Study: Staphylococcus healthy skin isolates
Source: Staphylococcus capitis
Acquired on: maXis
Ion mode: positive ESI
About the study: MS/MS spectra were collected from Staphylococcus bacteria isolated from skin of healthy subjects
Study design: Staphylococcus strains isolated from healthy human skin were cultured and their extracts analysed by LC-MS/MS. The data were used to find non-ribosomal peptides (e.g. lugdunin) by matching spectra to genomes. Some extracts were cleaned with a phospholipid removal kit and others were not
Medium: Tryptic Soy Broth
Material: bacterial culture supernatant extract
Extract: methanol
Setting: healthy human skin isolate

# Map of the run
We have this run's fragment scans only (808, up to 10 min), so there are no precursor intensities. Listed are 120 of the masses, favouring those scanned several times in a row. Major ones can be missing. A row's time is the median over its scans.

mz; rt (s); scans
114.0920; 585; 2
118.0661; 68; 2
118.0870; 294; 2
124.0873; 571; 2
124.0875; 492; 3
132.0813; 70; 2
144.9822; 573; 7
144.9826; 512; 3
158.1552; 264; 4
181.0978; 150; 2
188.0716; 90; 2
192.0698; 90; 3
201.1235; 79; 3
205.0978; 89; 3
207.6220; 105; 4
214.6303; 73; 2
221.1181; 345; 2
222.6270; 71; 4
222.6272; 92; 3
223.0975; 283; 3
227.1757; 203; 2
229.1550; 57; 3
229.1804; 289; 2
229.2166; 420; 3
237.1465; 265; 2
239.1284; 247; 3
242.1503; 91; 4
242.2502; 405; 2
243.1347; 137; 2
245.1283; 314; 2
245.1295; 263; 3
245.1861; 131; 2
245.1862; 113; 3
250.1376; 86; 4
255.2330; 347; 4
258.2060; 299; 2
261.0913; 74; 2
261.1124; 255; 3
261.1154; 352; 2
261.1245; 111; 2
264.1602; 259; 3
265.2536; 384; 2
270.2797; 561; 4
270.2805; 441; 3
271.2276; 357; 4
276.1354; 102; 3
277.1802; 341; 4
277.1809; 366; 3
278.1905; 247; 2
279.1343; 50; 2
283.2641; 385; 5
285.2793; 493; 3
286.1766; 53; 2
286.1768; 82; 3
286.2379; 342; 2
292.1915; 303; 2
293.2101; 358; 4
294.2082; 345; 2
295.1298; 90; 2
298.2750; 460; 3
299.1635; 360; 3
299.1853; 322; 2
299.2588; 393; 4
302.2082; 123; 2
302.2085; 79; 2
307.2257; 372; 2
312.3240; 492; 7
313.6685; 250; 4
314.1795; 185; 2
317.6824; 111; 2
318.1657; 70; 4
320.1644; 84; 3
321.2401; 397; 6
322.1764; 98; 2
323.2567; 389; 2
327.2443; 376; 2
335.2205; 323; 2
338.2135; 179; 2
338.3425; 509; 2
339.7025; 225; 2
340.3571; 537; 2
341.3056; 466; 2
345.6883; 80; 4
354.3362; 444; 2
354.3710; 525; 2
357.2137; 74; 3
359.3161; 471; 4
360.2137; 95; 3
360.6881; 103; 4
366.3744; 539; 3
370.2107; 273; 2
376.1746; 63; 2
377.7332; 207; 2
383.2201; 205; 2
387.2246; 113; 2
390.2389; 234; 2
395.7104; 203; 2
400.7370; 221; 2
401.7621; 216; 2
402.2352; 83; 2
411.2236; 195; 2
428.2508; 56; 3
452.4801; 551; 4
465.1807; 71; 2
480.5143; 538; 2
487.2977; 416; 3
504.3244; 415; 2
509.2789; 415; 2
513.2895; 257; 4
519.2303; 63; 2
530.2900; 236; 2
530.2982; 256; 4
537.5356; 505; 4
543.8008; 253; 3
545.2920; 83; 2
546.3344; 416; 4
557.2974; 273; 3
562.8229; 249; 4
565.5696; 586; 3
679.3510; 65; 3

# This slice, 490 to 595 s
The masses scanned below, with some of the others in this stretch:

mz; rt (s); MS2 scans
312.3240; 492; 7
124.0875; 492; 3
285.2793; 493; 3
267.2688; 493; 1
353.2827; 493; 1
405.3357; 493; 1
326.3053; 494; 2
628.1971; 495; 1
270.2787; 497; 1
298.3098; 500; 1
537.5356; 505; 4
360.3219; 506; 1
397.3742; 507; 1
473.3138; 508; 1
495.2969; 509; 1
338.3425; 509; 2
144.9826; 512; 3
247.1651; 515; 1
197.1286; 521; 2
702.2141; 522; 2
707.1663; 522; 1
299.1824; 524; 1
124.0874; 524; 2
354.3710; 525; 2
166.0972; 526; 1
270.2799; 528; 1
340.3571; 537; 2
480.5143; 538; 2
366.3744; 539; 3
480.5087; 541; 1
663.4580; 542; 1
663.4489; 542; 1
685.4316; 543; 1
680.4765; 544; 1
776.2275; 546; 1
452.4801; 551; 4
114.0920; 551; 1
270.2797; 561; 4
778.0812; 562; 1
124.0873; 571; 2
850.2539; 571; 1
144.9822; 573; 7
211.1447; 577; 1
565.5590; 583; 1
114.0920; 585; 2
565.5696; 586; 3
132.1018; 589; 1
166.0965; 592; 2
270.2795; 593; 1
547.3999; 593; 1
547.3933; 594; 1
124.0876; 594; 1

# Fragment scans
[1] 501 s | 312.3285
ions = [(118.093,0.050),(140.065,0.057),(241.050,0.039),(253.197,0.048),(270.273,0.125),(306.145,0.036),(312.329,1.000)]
Ion formula probably C20H42NO+. A better scan would help confirm this.

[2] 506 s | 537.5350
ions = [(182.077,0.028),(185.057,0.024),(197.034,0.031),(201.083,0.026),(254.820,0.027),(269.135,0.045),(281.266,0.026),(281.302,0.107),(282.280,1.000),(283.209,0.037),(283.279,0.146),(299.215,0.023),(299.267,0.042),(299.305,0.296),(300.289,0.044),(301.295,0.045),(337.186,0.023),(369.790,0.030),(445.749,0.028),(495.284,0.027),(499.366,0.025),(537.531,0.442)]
Tentatively N-[2-(hexadecanoylamino)ethyl]hexadecanamide, CCCCCCCCCCCCCCCC(=O)NCCNC(=O)CCCCCCCCCCCCCCC or a related isomer (C34H68N2O2, [M+H]+). (p = 0.62). Likely class: Fatty Acyls.
Peak formulas, by exact mass: 282.280 = C18H36NO+; 299.267 = C17H35N2O2+; 299.305 = C18H39N2O+; 300.289 = C18H38NO2+; 537.531 = precursor

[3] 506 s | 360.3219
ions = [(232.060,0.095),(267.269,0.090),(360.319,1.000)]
Ion formula probably C22H43NNaO+. Another ion of the same compound would help confirm this.

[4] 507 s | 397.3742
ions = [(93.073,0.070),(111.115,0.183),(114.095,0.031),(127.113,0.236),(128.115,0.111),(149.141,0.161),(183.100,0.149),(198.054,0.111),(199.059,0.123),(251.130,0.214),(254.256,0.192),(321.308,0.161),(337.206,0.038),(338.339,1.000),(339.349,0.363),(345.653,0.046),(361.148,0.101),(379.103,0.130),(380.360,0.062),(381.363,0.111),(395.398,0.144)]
Ion formula probably C24H49N2O2+. A better scan would help confirm this. (p = 0.74).
Ranked candidates for C24H48N2O2 [M+H]+: N-(20-acetamidoicosyl)acetamide, CC(=O)NCCCCCCCCCCCCCCCCCCCCNC(C)=O (0.08); CCCCCCCCCCCCCCCCCC(=O)NCCCCNC(C)=O (in silico) (0.06); other (0.86)
Peak formulas, by exact mass: 111.115 = C8H15+; 127.113 = C8H15O+; 338.339 = C22H44NO+ loss of C2H5NO

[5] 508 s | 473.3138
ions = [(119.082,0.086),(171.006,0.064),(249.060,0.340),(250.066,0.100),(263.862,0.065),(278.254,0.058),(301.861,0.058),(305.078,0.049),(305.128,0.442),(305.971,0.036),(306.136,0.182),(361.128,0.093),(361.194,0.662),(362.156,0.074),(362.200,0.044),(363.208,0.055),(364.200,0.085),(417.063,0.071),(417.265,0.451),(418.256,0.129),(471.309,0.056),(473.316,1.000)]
The ion is C29H46O3P+. A better scan would help confirm this.

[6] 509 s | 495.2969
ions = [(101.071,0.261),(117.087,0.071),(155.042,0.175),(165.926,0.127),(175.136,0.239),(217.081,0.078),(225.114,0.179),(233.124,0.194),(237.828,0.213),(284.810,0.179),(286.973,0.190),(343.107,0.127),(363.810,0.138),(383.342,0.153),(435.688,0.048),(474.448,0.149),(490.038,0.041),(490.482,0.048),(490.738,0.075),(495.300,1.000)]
The ion is C29H45NaO3P+. Another ion of the same compound would help confirm this. Some main peaks are unassigned, so the spectrum may be mixed.

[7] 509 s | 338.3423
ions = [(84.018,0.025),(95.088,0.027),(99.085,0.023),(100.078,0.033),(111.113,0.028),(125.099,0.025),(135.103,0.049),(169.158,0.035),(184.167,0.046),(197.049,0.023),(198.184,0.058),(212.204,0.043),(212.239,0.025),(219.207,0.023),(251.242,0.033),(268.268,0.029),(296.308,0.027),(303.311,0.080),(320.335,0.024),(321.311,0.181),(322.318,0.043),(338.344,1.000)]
Ion formula probably C22H44NO+.

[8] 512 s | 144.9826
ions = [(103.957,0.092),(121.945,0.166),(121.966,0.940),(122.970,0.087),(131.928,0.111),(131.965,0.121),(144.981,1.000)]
Probably not a sample metabolite as such: chromium adduct ion, CrC2H7NO3+. (p = 0.86)

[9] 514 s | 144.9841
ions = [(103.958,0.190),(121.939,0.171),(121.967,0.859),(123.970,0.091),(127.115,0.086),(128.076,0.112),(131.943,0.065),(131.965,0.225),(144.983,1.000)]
Ion formula probably C5H2N2NaS+. A better scan would help confirm this. Some main peaks are unassigned, so the spectrum may be mixed.

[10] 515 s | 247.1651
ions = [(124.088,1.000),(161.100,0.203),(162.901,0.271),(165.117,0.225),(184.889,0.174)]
Ion formula probably C12H19N6+. A better scan would help confirm this. (p = 0.72).
Peak formulas, by exact mass: 124.088 = C6H10N3+

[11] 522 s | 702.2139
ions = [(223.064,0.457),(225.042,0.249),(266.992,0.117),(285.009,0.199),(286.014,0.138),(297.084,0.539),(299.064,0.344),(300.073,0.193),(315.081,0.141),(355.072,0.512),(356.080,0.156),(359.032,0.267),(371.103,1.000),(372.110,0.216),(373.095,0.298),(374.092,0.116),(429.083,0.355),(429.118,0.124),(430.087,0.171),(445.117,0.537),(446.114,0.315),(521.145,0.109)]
Reads as siloxane background ion. A better scan would help confirm this. (p = 0.93)

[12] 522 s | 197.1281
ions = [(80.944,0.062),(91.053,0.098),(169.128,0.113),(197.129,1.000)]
Ion formula probably C10H17N2O2+. A better scan would help confirm this.

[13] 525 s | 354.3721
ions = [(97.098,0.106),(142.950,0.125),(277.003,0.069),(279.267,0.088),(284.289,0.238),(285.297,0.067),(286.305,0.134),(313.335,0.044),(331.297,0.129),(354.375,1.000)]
Ion formula probably C23H48NO+.

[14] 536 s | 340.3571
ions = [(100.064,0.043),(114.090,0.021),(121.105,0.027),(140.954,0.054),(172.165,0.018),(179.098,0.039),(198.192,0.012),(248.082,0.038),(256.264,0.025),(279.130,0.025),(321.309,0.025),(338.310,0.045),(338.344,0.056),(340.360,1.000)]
The ion is C22H46NO+. A better scan would help confirm this.

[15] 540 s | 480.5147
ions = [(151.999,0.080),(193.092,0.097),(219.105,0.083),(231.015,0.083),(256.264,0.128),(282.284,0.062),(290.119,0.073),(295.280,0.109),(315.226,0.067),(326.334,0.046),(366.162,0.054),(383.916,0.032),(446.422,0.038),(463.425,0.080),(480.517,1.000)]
Ion formula probably C32H66NO+. A better scan would help confirm this.

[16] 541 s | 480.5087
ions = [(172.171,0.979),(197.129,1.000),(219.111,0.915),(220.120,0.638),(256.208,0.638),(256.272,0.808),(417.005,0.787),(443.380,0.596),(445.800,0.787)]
Ion formula probably C32H66NO+. A better scan would help confirm this.

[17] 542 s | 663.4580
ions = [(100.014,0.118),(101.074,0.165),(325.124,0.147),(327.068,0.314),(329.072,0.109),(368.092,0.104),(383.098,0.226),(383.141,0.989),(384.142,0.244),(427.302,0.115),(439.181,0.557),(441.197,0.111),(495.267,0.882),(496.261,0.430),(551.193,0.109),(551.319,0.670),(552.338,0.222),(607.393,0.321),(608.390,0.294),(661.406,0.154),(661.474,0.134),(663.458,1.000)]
The ion is C42H64O4P+. A better scan would help confirm this.

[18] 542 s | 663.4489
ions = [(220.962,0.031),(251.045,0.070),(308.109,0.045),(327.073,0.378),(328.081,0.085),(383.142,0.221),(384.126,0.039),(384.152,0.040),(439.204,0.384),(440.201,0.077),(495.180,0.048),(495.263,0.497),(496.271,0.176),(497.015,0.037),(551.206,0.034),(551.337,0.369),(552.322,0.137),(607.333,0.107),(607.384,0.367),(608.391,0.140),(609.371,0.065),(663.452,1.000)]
[M+H]+ of C42H63O4P, probably Tris(2,4-di-tert-butylphenyl)phosphate, CC(C)(C)c1ccc(OP(=O)(Oc2ccc(C(C)(C)C)cc2C(C)(C)C)Oc2ccc(C(C)(C)C)cc2C(C)(C)C)c(C(C)(C)C)c1. (p = 0.78). Likely class: Organic phosphoric acids and derivatives.
Ranked candidates for C42H63O4P [M+H]+: Tris(2,4-di-tert-butylphenyl)phosphate, CC(C)(C)c1ccc(OP(=O)(Oc2ccc(C(C)(C)C)cc2C(C)(C)C)Oc2ccc(C(C)(C)C)cc2C(C)(C)C)c(C(C)(C)C)c1 (0.78); other (0.22)
Peak formulas, by exact mass: 251.045 = C12H12O4P+; 383.142 = C22H24O4P+; 439.204 = C26H32O4P+; 495.263 = C30H40O4P+; 607.384 = C38H56O4P+ loss of C4H8; 663.452 = precursor

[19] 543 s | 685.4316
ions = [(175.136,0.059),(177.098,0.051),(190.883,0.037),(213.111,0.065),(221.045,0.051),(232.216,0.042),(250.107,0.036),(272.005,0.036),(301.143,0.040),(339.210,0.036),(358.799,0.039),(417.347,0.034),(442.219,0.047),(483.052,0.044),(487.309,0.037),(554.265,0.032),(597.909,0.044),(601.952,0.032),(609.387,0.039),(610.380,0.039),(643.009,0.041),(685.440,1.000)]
Elutes with scan 18, and together they fit one molecule, C42H63O4P, as [M+H]+ there and [M+Na]+ here. So this ion is probably C42H63NaO4P+.

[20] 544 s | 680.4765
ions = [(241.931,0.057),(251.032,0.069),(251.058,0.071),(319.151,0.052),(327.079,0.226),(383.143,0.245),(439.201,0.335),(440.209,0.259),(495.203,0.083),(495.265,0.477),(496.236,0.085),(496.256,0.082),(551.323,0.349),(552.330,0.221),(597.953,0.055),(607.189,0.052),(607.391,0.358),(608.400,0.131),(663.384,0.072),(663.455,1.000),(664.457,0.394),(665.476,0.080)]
Comes out with scan 18, and together they fit one molecule, C42H63O4P, as [M+H]+ there and [M+NH4]+ here. [M+NH4]+ of C42H63O4P, probably Tris(2,4-di-tert-butylphenyl)phosphate, CC(C)(C)c1ccc(OP(=O)(Oc2ccc(C(C)(C)C)cc2C(C)(C)C)Oc2ccc(C(C)(C)C)cc2C(C)(C)C)c(C(C)(C)C)c1. (p = 0.79).
Ranked candidates for C42H63O4P [M+NH4]+: Tris(2,4-di-tert-butylphenyl)phosphate, CC(C)(C)c1ccc(OP(=O)(Oc2ccc(C(C)(C)C)cc2C(C)(C)C)Oc2ccc(C(C)(C)C)cc2C(C)(C)C)c(C(C)(C)C)c1 (0.79); other (0.21)
Peak formulas, by exact mass: 319.151 = C25H19+; 383.143 = C22H24O4P+; 439.201 = C26H32O4P+; 495.265 = C30H40O4P+; 496.256 = C29H39NO4P+; 551.323 = C34H48O4P+; 607.391 = C38H56O4P+ loss of C4H11N; 663.455 = C42H64O4P+ loss of NH3

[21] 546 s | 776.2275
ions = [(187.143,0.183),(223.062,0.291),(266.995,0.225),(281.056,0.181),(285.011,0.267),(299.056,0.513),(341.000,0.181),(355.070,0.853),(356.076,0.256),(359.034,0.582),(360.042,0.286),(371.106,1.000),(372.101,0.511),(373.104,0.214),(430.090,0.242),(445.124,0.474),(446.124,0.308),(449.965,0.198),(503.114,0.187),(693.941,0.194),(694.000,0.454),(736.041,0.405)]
Reads as siloxane background ion. A better scan would help confirm this. (p = 0.93)

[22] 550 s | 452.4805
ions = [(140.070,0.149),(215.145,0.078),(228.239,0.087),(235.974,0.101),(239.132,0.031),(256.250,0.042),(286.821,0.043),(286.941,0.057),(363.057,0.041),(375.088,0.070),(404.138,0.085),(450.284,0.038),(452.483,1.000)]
Ion formula probably C30H62NO+. A better scan would help confirm this.

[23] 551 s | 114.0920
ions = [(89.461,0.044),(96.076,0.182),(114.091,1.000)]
Ion formula probably C6H12NO+. Another ion of the same compound would help confirm this.

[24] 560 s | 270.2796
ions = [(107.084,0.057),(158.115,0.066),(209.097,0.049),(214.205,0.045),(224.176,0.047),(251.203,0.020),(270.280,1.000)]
Ion formula probably C17H36NO+. A better scan would help confirm this.

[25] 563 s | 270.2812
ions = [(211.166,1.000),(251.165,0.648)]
Ion formula probably C17H36NO+. A better scan would help confirm this.

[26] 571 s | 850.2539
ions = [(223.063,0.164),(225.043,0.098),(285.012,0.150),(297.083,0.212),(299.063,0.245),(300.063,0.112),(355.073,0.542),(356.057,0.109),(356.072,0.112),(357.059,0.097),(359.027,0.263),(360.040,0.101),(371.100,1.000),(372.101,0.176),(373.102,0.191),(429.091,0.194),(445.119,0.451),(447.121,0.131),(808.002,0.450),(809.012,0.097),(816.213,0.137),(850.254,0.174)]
Reads as siloxane background ion. A better scan would help confirm this. (p = 0.92)

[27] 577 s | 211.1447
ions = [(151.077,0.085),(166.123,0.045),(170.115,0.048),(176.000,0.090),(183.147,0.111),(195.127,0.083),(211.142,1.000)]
The ion is C11H19N2O2+. A better scan would help confirm this. (p = 0.92).
Peak formulas, by exact mass: 166.123 = C10H16NO+ loss of CH3NO; 183.147 = C10H19N2O+ loss of CO; 211.142 = precursor

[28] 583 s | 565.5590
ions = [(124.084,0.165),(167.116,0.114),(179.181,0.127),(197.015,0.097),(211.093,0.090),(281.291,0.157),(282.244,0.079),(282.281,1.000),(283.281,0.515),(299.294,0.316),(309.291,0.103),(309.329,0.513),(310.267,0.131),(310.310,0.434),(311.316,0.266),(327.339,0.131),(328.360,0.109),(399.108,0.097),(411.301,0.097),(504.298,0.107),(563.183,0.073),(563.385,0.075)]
The ion is C36H73N2O2+. (p = 0.96). Likely class: Fatty Acyls. A better scan would help confirm this.
Peak formulas, by exact mass: 167.116 = C9H15N2O+; 179.181 = C13H23+; 282.244 = C17H32NO2+; 282.281 = C18H36NO+; 299.294 = C19H39O2+; 309.291 = C19H37N2O+; 309.329 = C20H41N2+; 310.310 = C20H40NO+; 327.339 = C20H43N2O+; 328.360 = C21H46NO+

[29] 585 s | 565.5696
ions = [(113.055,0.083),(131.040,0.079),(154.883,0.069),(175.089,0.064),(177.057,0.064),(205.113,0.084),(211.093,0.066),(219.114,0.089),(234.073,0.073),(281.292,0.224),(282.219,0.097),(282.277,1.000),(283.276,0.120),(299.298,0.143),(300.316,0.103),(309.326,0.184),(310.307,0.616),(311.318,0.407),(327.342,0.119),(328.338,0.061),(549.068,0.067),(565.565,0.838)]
Tentatively N-[2-(hexadecanoylamino)ethyl]octadecanamide, CCCCCCCCCCCCCCCCCC(=O)NCCNC(=O)CCCCCCCCCCCCCCC or a related isomer (C36H72N2O2, [M+H]+). A better scan would help confirm this. (p = 0.68).
Peak formulas, by exact mass: 281.292 = C18H37N2+; 282.277 = C18H36NO+; 283.276 = C17H35N2O+; 309.326 = C20H41N2+; 310.307 = C20H40NO+; 565.565 = precursor

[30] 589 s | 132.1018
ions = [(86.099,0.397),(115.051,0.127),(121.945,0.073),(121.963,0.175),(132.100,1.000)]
The ion is C6H14NO2+. A better scan would help confirm this.

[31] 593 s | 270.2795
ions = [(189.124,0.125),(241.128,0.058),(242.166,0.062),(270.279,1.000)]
Ion formula probably C17H36NO+. A better scan would help confirm this.

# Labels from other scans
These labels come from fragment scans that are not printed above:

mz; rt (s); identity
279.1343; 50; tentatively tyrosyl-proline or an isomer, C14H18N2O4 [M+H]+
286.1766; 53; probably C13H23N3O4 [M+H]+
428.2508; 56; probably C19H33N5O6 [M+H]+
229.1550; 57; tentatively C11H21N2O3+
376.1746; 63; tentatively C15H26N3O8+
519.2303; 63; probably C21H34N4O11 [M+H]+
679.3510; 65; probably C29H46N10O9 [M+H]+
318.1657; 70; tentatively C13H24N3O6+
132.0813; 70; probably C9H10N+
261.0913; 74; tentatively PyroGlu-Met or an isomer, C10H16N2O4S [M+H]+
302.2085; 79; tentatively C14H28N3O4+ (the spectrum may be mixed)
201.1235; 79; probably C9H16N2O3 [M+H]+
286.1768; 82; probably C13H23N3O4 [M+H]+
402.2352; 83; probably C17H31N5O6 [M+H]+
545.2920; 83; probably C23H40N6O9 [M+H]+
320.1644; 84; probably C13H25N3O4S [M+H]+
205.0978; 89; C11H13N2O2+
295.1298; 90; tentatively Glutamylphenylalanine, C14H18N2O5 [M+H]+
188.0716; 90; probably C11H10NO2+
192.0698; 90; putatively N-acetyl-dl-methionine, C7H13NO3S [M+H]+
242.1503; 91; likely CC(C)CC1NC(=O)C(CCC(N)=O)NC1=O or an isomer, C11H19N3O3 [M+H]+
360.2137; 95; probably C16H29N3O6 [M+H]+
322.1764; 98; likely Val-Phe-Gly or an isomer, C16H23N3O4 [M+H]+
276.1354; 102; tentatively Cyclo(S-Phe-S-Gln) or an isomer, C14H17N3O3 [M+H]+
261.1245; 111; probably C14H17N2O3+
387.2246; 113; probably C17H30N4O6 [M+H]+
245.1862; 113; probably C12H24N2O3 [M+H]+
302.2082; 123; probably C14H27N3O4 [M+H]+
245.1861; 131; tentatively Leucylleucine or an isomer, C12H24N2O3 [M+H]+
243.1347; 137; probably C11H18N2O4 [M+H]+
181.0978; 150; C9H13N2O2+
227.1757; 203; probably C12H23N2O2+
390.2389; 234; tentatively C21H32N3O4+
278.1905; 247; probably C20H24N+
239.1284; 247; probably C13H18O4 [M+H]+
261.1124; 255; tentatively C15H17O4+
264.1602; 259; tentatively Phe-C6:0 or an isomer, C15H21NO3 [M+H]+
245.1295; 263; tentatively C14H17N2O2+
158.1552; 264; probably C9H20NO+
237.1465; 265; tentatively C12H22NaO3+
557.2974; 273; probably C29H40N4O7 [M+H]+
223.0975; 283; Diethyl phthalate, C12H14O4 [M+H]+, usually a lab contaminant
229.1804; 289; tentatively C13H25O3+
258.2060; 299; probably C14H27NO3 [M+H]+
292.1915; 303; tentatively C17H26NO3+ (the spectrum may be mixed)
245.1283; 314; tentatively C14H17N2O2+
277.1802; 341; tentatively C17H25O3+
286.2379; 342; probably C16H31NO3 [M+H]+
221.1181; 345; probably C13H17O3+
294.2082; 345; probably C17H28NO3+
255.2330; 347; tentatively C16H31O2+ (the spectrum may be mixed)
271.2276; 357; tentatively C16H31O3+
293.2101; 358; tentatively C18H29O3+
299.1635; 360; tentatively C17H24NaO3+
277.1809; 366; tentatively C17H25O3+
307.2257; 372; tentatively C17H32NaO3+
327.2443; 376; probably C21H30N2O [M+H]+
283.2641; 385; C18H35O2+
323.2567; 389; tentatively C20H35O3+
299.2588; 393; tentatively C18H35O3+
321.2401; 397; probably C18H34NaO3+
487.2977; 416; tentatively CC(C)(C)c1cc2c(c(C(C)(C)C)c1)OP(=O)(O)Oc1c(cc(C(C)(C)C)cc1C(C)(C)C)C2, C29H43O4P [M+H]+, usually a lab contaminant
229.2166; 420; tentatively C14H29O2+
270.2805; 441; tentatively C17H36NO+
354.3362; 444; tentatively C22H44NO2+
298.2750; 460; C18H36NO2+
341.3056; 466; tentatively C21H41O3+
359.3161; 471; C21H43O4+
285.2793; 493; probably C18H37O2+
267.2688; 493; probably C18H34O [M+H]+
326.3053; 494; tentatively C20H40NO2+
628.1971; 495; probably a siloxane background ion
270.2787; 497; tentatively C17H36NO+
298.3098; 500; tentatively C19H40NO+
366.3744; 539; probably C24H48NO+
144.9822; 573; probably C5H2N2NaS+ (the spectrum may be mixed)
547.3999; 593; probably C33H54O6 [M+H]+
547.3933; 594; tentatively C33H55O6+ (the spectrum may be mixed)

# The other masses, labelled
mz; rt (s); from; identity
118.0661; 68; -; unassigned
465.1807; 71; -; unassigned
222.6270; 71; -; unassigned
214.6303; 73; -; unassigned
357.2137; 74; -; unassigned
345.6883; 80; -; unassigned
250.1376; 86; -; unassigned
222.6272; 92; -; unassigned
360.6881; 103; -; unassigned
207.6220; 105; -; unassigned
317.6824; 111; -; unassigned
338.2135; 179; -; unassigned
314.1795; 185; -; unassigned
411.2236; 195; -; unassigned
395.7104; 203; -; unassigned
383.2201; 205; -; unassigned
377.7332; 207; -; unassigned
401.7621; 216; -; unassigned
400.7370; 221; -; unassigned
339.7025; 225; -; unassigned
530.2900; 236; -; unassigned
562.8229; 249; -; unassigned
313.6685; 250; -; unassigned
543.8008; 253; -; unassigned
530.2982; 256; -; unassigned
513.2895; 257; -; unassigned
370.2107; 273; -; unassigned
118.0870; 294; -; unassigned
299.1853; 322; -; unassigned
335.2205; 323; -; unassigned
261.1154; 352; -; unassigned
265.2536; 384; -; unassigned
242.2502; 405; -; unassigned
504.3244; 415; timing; probably [M+NH4]+ of the molecule that gives 487.2977 (C29H43O4P), usually a lab contaminant
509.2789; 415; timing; probably [M+Na]+ of the molecule that gives 487.2977 (C29H43O4P), usually a lab contaminant
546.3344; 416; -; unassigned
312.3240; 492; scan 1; tentatively C20H42NO+
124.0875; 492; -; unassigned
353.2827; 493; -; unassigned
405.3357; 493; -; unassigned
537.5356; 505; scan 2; tentatively N-[2-(hexadecanoylamino)ethyl]hexadecanamide or an isomer, C34H68N2O2 [M+H]+, usually a lab contaminant
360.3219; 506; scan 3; tentatively C22H43NNaO+
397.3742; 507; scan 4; tentatively C24H49N2O2+
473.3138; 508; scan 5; probably C29H46O3P+
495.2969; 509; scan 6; probably C29H45NaO3P+ (the spectrum may be mixed)
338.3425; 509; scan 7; tentatively C22H44NO+
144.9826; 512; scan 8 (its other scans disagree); probably a chromium adduct ion
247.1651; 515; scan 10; tentatively C12H19N6+
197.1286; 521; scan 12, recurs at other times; tentatively C10H17N2O2+ (perhaps background, or a peak's tail)
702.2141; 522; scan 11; probably a siloxane background ion
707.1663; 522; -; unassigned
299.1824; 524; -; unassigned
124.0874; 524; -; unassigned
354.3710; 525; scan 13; tentatively C23H48NO+
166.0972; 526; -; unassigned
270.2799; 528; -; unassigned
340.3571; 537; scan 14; probably C22H46NO+
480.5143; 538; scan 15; tentatively C32H66NO+
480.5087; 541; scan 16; tentatively C32H66NO+
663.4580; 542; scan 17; probably C42H64O4P+
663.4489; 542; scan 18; likely Tris(2,4-di-tert-butylphenyl)phosphate, C42H63O4P [M+H]+, usually a lab contaminant
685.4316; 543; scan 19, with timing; probably [M+Na]+ of the molecule that gives 663.4489 (likely Tris(2,4-di-tert-butylphenyl)phosphate), usually a lab contaminant
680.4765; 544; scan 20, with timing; probably [M+NH4]+ of the molecule that gives 663.4489 (likely Tris(2,4-di-tert-butylphenyl)phosphate), usually a lab contaminant
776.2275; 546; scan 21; probably a siloxane background ion
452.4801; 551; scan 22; tentatively C30H62NO+
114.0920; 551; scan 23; tentatively C6H12NO+
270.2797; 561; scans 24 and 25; tentatively C17H36NO+
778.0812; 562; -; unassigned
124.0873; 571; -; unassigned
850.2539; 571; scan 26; probably a siloxane background ion
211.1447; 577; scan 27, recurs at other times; probably C11H19N2O2+ (perhaps background, or a peak's tail)
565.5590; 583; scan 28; probably C36H73N2O2+
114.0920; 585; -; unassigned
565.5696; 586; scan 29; tentatively N-[2-(hexadecanoylamino)ethyl]octadecanamide or an isomer, C36H72N2O2 [M+H]+, usually a lab contaminant
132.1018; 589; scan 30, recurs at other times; probably C6H14NO2+ (perhaps background, or a peak's tail)
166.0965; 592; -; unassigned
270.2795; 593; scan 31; tentatively C17H36NO+
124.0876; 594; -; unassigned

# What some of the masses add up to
- At 416 s, 3 masses probably come from one molecule, tentatively CC(C)(C)c1cc2c(c(C(C)(C)C)c1)OP(=O)(O)Oc1c(cc(C(C)(C)C)cc1C(C)(C)C)C2 (C29H43O4P), usually a lab contaminant: 487.2977 [M+H]+, 509.2789 [M+Na]+ and 504.3244 [M+NH4]+.
- At 542 s, 3 masses probably come from one molecule, likely Tris(2,4-di-tert-butylphenyl)phosphate (C42H63O4P), usually a lab contaminant: 663.4489 [M+H]+, 685.4316 [M+Na]+ and 680.4765 [M+NH4]+.